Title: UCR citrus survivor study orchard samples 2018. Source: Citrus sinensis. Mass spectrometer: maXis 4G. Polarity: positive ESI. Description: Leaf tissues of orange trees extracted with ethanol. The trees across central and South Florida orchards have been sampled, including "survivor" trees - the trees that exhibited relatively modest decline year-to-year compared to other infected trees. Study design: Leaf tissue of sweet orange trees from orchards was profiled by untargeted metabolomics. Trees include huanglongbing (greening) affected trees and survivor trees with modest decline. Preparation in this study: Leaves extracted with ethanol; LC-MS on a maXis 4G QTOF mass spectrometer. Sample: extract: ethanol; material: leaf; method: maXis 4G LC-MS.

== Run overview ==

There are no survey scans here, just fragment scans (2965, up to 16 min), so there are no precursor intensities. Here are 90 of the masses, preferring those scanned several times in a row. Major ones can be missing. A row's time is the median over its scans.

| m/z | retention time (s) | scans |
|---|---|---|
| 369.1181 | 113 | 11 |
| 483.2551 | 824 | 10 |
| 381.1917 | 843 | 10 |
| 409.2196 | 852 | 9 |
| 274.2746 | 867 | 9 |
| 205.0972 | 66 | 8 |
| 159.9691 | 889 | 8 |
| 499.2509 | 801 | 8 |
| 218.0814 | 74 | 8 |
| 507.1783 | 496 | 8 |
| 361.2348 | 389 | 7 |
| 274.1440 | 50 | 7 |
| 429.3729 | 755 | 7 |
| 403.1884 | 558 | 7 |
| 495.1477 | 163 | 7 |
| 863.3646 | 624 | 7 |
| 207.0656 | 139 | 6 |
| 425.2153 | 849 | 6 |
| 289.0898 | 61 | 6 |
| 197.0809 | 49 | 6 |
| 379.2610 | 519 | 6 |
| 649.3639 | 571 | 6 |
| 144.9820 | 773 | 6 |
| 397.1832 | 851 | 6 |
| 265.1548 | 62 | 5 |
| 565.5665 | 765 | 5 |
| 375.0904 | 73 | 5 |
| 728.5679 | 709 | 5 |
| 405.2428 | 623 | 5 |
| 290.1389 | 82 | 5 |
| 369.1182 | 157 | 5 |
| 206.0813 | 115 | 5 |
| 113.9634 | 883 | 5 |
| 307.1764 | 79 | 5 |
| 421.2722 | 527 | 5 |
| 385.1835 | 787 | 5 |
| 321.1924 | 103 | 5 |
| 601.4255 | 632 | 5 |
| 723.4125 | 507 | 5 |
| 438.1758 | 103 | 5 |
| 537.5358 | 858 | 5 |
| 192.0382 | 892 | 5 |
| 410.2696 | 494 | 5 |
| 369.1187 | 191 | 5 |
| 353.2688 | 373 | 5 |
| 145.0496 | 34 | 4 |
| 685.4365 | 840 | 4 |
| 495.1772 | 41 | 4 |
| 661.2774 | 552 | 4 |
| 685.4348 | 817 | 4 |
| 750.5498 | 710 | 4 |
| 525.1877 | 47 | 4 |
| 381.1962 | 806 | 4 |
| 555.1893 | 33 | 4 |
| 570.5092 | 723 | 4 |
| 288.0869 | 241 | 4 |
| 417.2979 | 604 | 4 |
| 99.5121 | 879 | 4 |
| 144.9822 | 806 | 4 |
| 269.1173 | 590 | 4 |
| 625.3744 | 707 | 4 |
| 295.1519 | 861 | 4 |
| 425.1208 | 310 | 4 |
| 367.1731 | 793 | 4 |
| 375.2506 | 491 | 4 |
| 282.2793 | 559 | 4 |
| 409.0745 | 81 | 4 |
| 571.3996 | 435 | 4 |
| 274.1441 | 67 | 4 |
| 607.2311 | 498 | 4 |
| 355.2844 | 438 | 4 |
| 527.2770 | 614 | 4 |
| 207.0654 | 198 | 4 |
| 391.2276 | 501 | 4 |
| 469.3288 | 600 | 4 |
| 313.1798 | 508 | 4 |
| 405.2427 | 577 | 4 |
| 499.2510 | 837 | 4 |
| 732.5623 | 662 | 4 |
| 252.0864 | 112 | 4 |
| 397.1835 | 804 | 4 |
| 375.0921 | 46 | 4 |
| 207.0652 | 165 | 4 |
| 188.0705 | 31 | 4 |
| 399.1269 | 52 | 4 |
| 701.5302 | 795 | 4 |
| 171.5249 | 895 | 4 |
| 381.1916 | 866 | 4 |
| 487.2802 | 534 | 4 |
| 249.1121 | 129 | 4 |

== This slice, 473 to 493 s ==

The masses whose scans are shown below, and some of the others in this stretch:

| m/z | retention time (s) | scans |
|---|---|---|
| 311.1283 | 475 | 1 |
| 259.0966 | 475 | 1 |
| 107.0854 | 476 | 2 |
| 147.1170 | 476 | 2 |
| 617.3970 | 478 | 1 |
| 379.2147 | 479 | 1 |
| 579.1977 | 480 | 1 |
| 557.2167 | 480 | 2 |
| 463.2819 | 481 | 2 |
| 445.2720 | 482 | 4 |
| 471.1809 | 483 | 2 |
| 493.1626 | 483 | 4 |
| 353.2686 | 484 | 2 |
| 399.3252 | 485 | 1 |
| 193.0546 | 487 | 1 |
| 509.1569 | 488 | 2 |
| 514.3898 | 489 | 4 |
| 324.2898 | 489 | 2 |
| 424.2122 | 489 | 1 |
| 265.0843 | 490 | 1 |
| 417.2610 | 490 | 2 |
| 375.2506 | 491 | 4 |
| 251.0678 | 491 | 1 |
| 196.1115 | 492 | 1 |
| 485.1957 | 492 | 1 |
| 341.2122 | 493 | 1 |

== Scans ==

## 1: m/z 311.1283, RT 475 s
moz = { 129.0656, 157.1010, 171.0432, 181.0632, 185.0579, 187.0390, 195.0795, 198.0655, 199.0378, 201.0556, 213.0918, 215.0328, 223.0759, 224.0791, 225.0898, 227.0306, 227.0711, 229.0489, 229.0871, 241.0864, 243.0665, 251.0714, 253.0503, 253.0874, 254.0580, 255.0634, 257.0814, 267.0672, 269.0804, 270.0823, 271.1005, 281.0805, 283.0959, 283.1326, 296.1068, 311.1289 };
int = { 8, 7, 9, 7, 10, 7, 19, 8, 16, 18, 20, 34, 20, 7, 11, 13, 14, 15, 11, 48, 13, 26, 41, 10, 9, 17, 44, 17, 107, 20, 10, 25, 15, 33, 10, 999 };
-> Likely formula C19H18O4 ([M+H]+, ion C19H19O4+).
Peak assignments:
m/z 311.1289 C19H19O4+ (precursor)
m/z 283.1326 C18H19O3+ (CO lost)
m/z 283.0959 C17H15O4+ (C2H4 lost)
m/z 281.0805 C17H13O4+ (C2H6 lost)
m/z 269.0804 C16H13O4+ (C3H6 lost)
m/z 257.0814 C15H13O4+ (C4H6 lost)
m/z 253.0503 C15H9O4+ (C4H10 lost)
m/z 241.0864 C15H13O3+ (C4H6O lost)
m/z 229.0489 C13H9O4+ (C6H10 lost)
m/z 223.0759 C15H11O2+ (C4H8O2 lost)
m/z 215.0328 C12H7O4+ (C7H12 lost)
m/z 195.0795 C14H11O+
m/z 187.0390 C11H7O3+
m/z 171.0432 C11H7O2+
m/z 157.1010 C12H13+

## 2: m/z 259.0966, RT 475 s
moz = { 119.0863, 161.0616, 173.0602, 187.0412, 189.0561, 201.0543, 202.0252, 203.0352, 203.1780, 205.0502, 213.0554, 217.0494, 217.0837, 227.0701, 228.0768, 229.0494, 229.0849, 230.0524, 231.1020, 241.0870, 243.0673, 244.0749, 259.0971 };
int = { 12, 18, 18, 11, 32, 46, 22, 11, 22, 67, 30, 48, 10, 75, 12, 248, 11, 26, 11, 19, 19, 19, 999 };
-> Likely formula C15H14O4 ([M+H]+, ion C15H15O4+). Class: Coumarins and derivatives.
Peak assignments:
m/z 259.0971 C15H15O4+ (precursor)
m/z 231.1020 C14H15O3+ (CO lost)
m/z 229.0849 C14H13O3+ (CH2O lost)
m/z 229.0494 C13H9O4+ (C2H6 lost)
m/z 227.0701 C14H11O3+ (CH4O lost)
m/z 217.0494 C12H9O4+ (C3H6 lost)
m/z 205.0502 C11H9O4+ (C4H6 lost)
m/z 201.0543 C12H9O3+ (C3H6O lost)
m/z 173.0602 C11H9O2+ (C4H6O2 lost)
m/z 119.0863 C9H11+
Ranked candidates for C15H14O4 [M+H]+:
Xanthoxyletin, COc1c2c(cc3oc(=O)ccc13)OC(C)(C)C=C2 (24%)
5-Methoxyseselin, COc1cc2c(c3oc(=O)ccc13)C=CC(C)(C)O2 (7%)
something else (69%)

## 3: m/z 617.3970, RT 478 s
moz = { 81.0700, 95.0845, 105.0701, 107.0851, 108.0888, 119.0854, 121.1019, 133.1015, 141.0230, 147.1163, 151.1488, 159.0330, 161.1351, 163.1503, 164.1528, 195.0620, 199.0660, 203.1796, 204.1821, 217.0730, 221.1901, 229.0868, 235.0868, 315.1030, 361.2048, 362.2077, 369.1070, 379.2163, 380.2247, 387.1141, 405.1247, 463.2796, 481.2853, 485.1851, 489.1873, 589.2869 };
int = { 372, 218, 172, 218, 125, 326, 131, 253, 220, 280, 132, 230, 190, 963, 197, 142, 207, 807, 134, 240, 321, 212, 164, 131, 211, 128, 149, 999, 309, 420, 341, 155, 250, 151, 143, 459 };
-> By mass alone: 147.1163 C11H15+, 133.1015 C10H13+, 119.0854 C9H11+, 107.0851 C8H11+, 105.0701 C8H9+, 81.0700 C6H9+. No confident formula. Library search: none.

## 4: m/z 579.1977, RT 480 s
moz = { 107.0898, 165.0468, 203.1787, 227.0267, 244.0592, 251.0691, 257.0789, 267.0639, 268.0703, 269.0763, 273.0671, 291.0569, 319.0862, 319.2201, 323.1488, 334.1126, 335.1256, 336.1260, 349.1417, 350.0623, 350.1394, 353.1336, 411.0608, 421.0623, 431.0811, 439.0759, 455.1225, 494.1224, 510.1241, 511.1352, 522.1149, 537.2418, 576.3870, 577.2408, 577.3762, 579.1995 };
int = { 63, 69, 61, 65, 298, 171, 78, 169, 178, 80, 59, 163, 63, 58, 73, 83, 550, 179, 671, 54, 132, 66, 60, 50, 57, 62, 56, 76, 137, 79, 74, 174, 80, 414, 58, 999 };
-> Likely formula C33H32O8 ([M+Na]+, ion C33H32NaO8+). A better scan would help confirm this.
Peak assignments:
m/z 579.1995 C33H32NaO8+ (precursor)
m/z 511.1352 C28H24NaO8+ (C5H8 lost)
m/z 349.1417 C20H22NaO4+
m/z 335.1256 C19H20NaO4+
m/z 323.1488 C17H23O6+
m/z 268.0703 C14H13NaO4+•
m/z 267.0639 C16H11O4+
m/z 257.0789 C13H14NaO4+
m/z 251.0691 C16H11O3+
m/z 203.1787 C15H23+
Ranked candidates for C33H32O8 [M+Na]+:
C=CC(C)(C)c1c2c(c(OC3c4c(ccc5ccc(=O)oc45)OC(C)(C)C3O)c3ccc(=O)oc13)C=CC(C)(C)O2 (8%)
C=CC(C)(C)c1c2c(cc3ccc(=O)oc13)C(OC1c3c(ccc4ccc(=O)oc34)OC(C)(C)C1O)=CC(C)(C)O2 (3%)
something else (89%)

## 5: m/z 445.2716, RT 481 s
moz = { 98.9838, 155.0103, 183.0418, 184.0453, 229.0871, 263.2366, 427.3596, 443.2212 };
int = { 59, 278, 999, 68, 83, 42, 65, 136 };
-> Best ion formula, uncertain: C22H41N2O5S+. A better scan would help confirm this.

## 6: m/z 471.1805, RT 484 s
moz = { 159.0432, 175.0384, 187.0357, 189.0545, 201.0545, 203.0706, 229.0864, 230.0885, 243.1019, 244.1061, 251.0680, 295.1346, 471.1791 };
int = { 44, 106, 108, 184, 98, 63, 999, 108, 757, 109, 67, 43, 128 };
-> Likely formula C29H26O6 ([M+H]+, ion C29H27O6+). Class: Coumarins and derivatives.
Peak assignments:
m/z 471.1791 C29H27O6+ (precursor)
m/z 243.1019 C15H15O3+
m/z 229.0864 C14H13O3+
m/z 203.0706 C12H11O3+
m/z 201.0545 C12H9O3+
m/z 189.0545 C11H9O3+
m/z 175.0384 C10H7O3+
m/z 159.0432 C10H7O2+

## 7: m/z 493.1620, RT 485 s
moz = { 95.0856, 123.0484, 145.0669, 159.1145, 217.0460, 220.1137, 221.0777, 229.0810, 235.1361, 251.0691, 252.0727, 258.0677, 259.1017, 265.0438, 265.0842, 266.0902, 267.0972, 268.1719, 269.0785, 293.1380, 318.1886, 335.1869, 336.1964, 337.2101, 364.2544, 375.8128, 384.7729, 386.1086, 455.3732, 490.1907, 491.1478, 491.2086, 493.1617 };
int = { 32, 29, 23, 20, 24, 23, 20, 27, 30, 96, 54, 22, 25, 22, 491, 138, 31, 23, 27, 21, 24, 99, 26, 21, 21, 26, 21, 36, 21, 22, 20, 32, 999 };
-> Elutes with scan 6, and the two masses fit one molecule, C29H26O6, as [M+H]+ there and [M+Na]+ here. The ion is then C29H26NaO6+.
Peak assignments:
m/z 493.1617 C29H26NaO6+ (precursor)
m/z 269.0785 C14H14NaO4+
m/z 265.0842 C15H14NaO3+
m/z 251.0691 C16H11O3+
m/z 221.0777 C10H14NaO4+
m/z 217.0460 C10H10NaO4+
m/z 95.0856 C7H11+

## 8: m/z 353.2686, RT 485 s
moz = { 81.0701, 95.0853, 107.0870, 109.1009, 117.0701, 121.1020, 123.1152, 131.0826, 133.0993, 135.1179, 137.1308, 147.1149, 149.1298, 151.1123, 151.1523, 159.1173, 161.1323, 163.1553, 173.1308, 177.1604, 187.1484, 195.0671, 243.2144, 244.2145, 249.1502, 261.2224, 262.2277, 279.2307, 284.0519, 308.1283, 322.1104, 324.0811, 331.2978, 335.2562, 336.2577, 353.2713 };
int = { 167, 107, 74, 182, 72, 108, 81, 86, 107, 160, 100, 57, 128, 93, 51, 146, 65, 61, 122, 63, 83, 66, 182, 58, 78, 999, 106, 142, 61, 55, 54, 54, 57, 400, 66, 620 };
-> By mass alone: 163.1553 C6H19N4O+, 161.1323 C12H17+, 117.0701 C9H9+, 109.1009 C8H13+, 95.0853 C7H11+, 81.0701 C6H9+. No confident formula. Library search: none.

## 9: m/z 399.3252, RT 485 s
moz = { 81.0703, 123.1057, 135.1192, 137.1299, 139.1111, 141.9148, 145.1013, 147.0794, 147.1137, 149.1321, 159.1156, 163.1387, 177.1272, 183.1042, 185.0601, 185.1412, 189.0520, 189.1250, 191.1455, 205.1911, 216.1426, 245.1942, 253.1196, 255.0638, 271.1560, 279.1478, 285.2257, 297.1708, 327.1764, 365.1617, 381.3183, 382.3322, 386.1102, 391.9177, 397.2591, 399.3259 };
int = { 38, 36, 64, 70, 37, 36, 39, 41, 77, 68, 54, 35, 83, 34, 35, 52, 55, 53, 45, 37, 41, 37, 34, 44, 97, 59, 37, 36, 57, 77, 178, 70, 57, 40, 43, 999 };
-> Best ion formula, uncertain: C27H43O2+.

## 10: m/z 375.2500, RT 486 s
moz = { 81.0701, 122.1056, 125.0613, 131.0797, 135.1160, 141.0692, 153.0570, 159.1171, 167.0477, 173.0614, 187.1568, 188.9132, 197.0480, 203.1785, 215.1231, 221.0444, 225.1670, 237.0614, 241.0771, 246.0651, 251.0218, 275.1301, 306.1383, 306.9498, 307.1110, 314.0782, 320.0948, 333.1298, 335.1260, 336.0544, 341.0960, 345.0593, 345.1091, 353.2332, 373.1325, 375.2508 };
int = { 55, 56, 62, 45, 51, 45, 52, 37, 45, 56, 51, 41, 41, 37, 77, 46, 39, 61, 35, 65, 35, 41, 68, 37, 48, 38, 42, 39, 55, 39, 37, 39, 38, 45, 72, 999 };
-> Best ion formula, uncertain: C21H36NaO4+. Another ion of the same compound would help confirm this.

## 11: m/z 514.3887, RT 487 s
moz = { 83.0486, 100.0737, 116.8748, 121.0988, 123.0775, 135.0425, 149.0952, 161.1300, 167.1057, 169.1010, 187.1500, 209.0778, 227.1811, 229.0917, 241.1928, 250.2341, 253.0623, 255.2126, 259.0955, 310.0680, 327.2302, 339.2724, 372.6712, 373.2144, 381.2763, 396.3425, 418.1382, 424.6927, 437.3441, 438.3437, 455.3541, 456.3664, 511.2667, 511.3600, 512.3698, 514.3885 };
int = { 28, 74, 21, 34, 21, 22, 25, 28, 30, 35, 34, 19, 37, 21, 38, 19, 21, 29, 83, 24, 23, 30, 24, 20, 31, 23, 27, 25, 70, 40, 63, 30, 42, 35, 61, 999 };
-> Best ion formula, uncertain: C32H52NO4+.

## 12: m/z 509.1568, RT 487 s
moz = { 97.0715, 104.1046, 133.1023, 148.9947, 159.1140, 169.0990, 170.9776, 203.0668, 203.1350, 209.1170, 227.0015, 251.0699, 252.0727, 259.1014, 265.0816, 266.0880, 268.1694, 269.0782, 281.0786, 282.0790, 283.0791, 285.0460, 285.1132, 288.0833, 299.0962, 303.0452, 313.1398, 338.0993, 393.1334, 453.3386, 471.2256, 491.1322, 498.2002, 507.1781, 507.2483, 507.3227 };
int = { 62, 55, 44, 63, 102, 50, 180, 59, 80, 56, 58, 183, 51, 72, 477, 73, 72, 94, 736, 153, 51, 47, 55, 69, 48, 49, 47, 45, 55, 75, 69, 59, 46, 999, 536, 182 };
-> Best ion formula, uncertain: C29H26NaO7+. A better scan would help confirm this. Much of the strong signal is not assigned to this ion.

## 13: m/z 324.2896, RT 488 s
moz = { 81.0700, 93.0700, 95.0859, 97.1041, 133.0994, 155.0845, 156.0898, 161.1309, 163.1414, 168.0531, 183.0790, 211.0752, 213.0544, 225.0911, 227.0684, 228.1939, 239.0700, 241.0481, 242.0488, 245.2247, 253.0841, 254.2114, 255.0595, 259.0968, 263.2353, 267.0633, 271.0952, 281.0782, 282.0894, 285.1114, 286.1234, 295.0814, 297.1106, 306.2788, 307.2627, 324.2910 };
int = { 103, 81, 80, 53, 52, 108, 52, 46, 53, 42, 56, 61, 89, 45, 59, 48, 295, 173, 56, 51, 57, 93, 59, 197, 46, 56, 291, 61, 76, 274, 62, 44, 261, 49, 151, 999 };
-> Likely formula C20H37NO2 ([M+H]+, ion C20H38NO2+).

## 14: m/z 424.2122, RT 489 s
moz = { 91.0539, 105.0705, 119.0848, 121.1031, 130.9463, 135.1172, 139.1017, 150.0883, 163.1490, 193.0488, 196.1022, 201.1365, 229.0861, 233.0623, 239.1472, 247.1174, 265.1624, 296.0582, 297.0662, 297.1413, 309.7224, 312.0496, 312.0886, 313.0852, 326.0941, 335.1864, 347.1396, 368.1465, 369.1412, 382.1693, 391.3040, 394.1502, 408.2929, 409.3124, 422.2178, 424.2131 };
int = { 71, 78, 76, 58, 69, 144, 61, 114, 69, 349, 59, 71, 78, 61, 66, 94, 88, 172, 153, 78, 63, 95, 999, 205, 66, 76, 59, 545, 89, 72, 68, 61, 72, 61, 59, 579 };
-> Ion formula C25H30NO5+; adduct and structure open. A better scan would help confirm this.

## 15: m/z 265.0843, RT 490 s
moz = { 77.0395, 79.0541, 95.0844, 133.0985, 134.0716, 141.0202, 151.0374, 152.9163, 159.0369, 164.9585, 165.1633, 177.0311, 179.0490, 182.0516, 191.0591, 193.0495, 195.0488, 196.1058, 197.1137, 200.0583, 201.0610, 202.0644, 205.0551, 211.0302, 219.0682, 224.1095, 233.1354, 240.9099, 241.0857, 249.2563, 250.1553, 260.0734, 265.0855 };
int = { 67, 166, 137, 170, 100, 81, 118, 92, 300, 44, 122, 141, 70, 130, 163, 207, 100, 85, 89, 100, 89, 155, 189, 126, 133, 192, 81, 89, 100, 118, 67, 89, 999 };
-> By mass alone: 134.0716 C7H8N3+, 79.0541 C6H7+. No confident formula. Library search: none.

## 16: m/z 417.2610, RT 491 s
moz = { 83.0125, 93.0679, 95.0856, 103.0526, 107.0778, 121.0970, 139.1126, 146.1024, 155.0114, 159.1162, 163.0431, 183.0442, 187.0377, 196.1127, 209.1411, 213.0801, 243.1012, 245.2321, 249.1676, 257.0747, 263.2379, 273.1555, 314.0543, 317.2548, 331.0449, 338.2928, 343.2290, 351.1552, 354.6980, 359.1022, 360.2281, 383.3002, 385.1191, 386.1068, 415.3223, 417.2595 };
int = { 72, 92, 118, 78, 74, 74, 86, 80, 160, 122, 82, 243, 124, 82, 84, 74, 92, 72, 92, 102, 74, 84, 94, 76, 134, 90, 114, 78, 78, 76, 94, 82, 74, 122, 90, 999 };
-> Best ion formula, uncertain: C23H38NaO5+. A better scan would help confirm this.

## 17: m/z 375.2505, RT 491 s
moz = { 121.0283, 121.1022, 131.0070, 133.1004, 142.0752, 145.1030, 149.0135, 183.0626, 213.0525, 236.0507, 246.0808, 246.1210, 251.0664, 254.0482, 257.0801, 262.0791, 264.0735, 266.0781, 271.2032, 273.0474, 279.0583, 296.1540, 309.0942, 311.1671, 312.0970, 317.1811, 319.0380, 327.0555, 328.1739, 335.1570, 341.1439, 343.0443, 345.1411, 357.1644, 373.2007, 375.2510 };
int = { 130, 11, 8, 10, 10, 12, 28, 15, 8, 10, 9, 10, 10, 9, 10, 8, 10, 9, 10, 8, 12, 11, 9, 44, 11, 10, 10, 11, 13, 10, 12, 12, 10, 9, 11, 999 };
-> [M+Na]+ of MG 18:3, C21H36O4. Another ion of the same compound would help confirm this.
Peak assignments:
m/z 375.2510 C21H36NaO4+ (precursor)
m/z 271.2032 C17H28NaO+
m/z 183.0626 C7H12NaO4+
m/z 133.1004 C10H13+
m/z 121.0283 C7H5O2+

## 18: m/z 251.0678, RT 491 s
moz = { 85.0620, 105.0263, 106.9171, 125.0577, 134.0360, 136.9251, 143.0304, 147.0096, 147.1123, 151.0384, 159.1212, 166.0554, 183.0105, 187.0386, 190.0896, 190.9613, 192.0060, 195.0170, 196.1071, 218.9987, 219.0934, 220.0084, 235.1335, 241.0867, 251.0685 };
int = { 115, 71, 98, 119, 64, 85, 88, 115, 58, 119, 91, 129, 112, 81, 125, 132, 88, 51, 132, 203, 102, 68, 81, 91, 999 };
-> Ion formula C14H12NaO3+; adduct and structure open. Another ion of the same compound would help confirm this.

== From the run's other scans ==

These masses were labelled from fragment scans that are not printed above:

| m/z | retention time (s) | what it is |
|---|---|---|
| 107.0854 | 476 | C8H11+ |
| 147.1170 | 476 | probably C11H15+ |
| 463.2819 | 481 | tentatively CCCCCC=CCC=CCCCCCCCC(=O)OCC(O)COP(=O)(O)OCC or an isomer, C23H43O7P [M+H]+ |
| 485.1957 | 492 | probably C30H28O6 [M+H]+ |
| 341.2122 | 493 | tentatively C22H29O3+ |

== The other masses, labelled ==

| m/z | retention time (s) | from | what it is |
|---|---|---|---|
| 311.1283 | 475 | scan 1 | probably C19H18O4 [M+H]+ |
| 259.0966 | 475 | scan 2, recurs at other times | probably C15H14O4 [M+H]+ (perhaps background, or a peak's tail) |
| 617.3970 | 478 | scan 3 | unknown |
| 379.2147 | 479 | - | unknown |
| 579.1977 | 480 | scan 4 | probably C33H32O8 [M+Na]+ |
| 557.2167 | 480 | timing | probably [M+H]+ of the molecule that gives 579.1977 (C33H32O8) |
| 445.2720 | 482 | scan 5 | tentatively C22H41N2O5S+ |
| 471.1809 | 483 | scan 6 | probably C29H26O6 [M+H]+ |
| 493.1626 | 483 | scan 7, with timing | probably [M+Na]+ of the molecule that gives 471.1809 (C29H26O6) |
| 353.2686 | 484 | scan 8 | unknown |
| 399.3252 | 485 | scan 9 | tentatively C27H43O2+ |
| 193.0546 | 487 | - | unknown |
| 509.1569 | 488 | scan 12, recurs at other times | tentatively C29H26NaO7+ (the spectrum may be mixed) (perhaps background, or a peak's tail) |
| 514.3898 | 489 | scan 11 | tentatively C32H52NO4+ |
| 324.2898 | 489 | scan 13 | probably C20H37NO2 [M+H]+ |
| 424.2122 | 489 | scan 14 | probably C25H30NO5+ |
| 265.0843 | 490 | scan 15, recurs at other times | unknown (perhaps background, or a peak's tail) |
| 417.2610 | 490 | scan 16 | tentatively C23H38NaO5+ |
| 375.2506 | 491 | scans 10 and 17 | likely MG 18:3, C21H36O4 [M+Na]+ |
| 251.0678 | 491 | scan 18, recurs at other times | probably C14H12NaO3+ (perhaps background, or a peak's tail) |
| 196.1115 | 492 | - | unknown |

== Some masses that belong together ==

- At 480 s, 2 masses probably come from one molecule, C33H32O8: 579.1977 [M+Na]+ and 557.2167 [M+H]+.
- At 483 s, 2 masses probably come from one molecule, C29H26O6: 471.1809 [M+H]+ and 493.1626 [M+Na]+.